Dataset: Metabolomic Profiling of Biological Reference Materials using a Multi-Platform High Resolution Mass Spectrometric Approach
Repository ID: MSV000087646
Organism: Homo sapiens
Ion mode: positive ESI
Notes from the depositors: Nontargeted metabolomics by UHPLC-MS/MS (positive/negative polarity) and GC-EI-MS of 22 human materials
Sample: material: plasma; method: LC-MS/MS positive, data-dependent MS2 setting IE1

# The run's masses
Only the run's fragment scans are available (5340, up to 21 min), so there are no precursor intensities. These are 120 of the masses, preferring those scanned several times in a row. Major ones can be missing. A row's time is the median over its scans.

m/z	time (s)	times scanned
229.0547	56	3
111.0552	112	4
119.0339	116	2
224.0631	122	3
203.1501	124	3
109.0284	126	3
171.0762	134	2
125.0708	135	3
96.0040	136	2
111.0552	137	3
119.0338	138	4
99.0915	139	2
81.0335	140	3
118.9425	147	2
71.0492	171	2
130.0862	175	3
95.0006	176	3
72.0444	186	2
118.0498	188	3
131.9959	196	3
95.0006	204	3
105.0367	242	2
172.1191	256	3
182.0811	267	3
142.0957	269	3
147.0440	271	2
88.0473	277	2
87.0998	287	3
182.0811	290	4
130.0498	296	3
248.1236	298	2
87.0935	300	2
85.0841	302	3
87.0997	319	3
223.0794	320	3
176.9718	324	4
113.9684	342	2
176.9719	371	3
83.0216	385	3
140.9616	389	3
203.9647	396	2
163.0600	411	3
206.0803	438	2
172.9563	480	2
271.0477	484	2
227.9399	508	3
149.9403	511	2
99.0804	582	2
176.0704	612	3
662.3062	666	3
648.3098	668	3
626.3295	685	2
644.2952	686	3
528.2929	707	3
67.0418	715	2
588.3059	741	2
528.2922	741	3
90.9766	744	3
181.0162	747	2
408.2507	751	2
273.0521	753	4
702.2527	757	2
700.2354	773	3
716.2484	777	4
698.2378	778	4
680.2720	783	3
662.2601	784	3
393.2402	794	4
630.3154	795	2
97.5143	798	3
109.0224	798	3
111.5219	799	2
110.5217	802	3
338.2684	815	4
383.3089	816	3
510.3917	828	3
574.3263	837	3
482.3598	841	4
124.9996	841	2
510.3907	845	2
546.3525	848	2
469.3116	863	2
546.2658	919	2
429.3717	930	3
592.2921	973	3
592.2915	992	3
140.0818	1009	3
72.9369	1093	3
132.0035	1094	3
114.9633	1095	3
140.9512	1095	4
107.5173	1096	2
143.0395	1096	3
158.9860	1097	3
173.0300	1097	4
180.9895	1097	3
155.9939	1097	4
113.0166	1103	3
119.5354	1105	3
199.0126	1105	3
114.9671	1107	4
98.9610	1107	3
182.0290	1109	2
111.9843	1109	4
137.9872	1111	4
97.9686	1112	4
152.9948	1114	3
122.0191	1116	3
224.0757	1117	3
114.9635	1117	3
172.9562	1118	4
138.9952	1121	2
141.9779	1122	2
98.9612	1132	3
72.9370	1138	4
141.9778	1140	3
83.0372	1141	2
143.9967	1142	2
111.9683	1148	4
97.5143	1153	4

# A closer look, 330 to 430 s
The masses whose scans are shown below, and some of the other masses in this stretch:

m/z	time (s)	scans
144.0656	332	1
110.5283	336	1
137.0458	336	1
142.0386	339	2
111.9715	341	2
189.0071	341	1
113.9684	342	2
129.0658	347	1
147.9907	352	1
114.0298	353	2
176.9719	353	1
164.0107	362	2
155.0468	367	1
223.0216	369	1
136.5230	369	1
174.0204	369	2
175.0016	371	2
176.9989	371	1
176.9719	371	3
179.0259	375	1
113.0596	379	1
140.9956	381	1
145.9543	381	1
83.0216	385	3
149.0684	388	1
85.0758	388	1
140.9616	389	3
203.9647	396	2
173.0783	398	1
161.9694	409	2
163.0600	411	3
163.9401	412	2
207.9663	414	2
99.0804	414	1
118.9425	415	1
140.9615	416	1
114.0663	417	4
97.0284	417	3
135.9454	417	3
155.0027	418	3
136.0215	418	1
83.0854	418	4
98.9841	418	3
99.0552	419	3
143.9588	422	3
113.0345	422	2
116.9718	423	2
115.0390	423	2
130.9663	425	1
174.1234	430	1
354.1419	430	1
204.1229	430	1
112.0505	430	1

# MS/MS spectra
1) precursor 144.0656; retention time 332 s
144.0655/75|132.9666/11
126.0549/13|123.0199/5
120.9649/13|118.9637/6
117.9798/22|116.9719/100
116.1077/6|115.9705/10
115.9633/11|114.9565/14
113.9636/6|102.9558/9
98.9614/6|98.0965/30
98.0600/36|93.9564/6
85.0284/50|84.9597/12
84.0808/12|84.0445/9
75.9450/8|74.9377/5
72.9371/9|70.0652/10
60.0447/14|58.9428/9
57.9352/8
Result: Composition C6H10NO3+; not identified further.

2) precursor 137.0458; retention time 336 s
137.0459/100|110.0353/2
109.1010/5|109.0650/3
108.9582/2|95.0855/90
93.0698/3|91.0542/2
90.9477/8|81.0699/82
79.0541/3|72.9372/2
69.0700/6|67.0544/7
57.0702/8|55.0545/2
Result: Likely formula C5H4N4O ([M+H]+, ion C5H5N4O+). Some main peaks are unassigned, so the spectrum may be mixed.

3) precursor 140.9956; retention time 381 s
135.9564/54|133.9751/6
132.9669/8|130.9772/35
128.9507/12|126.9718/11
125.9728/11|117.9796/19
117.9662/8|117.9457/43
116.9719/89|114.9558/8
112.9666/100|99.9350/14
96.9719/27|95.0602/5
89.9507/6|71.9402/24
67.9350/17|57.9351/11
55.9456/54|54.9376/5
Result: Reads as inorganic or metal-containing ion. Confidence 0.80.

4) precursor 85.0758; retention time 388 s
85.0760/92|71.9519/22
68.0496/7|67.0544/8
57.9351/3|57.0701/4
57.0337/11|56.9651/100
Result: Best ion formula, uncertain: C4H9N2+.

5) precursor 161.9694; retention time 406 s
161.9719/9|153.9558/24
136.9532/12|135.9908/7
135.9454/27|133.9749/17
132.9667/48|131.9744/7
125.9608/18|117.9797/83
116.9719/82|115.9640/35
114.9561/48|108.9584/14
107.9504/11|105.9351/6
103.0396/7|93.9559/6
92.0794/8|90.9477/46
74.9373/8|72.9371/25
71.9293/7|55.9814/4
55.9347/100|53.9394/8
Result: Reads as inorganic or metal-containing ion. Confidence 0.80.

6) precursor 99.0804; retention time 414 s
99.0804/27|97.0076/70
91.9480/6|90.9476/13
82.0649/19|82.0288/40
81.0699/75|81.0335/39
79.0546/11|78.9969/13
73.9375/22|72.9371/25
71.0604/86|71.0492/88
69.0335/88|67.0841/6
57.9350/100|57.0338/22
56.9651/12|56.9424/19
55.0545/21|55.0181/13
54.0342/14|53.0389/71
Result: Likely formula C6H10O ([M+H]+, ion C6H11O+).

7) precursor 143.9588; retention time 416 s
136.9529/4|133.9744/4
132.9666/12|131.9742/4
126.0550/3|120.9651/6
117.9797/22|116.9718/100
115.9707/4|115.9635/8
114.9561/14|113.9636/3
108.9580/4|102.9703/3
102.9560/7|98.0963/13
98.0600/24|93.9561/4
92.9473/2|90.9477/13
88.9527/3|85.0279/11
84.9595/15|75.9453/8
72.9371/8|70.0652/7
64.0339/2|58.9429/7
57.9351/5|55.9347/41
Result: Reads as inorganic or metal-containing ion. Confidence 0.80.

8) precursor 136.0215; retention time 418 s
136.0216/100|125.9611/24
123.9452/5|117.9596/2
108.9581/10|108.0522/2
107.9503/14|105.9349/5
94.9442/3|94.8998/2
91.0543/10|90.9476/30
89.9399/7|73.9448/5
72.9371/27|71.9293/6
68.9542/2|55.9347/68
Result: Reads as inorganic or metal-containing ion. Confidence 0.80.

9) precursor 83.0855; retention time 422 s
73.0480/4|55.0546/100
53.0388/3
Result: Likely formula C6H12O ([M+H-H2O]+, ion C6H11+). This scan alone may not settle the call. Confidence 0.82.
Ranked candidates for C6H12O [M+H-H2O]+: 3-Hexen-1-ol, CCC=CCCO (0.19); 1-hexen-3-ol, C=CC(O)CCC (0.08); Cyclohexanol, OC1CCCCC1 (0.05); 3-Methyl-1-penten-3-ol, C=CC(C)(O)CC (0.03); something else (0.65)
Annotated peaks: m/z 55.0546 C4H7+ loss of C2H4

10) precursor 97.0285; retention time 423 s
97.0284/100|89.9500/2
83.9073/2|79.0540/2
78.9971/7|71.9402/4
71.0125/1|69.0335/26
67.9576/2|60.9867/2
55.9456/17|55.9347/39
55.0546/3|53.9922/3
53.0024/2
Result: Best ion formula, uncertain: C5H5O2+.

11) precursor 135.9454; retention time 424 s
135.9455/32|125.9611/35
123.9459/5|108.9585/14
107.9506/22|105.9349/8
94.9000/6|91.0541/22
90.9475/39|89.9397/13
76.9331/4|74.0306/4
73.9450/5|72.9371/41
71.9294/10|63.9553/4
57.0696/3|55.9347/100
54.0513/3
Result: Reads as inorganic or metal-containing ion. Confidence 0.80.

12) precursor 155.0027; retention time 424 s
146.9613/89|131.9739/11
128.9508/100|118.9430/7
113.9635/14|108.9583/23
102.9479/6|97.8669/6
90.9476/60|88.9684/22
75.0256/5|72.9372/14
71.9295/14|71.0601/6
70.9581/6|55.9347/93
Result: Reads as inorganic or metal-containing ion. Confidence 0.80.

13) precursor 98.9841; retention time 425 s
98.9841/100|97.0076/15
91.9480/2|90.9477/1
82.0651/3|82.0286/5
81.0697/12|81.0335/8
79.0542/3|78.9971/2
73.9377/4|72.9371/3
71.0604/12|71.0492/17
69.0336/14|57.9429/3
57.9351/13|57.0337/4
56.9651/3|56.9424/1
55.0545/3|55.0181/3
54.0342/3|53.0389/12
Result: Unknown.

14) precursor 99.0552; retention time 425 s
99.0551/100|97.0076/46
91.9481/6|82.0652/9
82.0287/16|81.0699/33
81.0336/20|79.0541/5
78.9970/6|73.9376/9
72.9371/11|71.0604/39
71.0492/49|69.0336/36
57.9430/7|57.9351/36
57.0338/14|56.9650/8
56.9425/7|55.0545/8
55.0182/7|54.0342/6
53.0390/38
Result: Composition C4H7N2O+; not identified further.

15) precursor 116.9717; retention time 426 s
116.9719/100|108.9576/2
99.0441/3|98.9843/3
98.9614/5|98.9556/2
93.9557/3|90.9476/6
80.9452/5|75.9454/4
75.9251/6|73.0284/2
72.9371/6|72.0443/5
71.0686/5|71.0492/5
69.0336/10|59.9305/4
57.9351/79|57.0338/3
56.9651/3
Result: Reads as inorganic or metal-containing ion. Confidence 0.80.

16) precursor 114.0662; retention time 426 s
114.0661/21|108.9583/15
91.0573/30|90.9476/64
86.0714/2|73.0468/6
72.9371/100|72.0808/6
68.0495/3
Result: Best ion formula, uncertain: C4H8N3O+. Possibly formed in the source. Some main peaks are unassigned, so the spectrum may be mixed.

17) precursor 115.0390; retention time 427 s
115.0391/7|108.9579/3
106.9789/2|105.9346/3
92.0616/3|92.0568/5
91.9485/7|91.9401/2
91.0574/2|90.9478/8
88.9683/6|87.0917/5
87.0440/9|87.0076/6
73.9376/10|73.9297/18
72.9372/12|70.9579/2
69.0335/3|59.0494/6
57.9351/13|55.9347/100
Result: Composition C5H7O3+; not identified further. This scan alone may not settle the call. Some main peaks are unassigned, so the spectrum may be mixed.

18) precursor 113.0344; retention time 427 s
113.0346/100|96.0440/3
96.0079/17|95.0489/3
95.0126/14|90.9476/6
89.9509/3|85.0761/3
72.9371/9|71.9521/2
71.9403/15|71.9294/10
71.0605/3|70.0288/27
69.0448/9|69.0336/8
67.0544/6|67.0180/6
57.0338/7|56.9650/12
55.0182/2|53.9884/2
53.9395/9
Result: Likely formula C4H4N2O2 ([M+H]+, ion C4H5N2O2+).

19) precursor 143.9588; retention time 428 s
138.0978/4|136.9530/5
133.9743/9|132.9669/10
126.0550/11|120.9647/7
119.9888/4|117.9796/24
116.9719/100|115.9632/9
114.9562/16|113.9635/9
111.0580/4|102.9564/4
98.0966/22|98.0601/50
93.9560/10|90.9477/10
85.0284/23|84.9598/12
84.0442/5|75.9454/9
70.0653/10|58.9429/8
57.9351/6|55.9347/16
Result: Reads as inorganic or metal-containing ion. Confidence 0.80.

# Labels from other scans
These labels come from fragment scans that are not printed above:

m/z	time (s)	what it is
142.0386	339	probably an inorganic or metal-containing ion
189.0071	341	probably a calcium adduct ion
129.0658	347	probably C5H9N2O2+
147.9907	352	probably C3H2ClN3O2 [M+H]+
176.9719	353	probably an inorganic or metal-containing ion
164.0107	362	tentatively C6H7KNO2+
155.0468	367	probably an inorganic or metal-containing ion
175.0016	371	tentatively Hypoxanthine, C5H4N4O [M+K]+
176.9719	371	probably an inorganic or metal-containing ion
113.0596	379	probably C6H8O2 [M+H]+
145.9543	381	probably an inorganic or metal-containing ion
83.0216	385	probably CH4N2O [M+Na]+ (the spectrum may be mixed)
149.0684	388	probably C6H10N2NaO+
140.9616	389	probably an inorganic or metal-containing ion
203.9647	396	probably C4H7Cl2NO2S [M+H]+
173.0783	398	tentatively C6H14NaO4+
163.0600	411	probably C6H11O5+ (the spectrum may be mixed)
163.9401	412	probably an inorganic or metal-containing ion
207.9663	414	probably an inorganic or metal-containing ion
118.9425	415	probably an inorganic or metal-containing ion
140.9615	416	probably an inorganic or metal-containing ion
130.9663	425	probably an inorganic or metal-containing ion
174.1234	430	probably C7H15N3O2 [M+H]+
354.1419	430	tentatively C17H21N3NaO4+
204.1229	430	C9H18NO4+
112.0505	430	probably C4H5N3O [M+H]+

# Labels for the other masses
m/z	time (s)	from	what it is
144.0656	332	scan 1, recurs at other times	probably C6H10NO3+ (perhaps background, or a peak's tail)
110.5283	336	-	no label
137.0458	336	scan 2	probably C5H4N4O [M+H]+ (the spectrum may be mixed)
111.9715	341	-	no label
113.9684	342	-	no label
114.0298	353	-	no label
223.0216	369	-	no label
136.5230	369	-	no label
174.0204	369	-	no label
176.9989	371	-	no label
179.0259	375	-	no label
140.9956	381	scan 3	probably an inorganic or metal-containing ion
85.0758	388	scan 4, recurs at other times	tentatively C4H9N2+ (perhaps background, or a peak's tail)
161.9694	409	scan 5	probably an inorganic or metal-containing ion
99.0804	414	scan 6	probably C6H10O [M+H]+
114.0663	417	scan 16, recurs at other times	tentatively C4H8N3O+ (the spectrum may be mixed) (perhaps background, or a peak's tail)
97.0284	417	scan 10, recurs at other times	tentatively C5H5O2+ (perhaps background, or a peak's tail)
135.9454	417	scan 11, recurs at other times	probably an inorganic or metal-containing ion (perhaps background, or a peak's tail)
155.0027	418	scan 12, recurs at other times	probably an inorganic or metal-containing ion (perhaps background, or a peak's tail)
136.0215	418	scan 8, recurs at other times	probably an inorganic or metal-containing ion (perhaps background, or a peak's tail)
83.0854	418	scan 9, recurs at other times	probably C6H12O [M+H-H2O]+ (perhaps background, or a peak's tail)
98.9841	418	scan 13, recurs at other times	no label (perhaps background, or a peak's tail)
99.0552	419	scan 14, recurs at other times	probably C4H7N2O+ (perhaps background, or a peak's tail)
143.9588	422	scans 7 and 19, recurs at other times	probably an inorganic or metal-containing ion (perhaps background, or a peak's tail)
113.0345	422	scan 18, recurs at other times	probably C4H4N2O2 [M+H]+ (perhaps background, or a peak's tail)
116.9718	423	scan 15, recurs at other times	probably an inorganic or metal-containing ion (perhaps background, or a peak's tail)
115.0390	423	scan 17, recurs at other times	probably C5H7O3+ (the spectrum may be mixed) (perhaps background, or a peak's tail)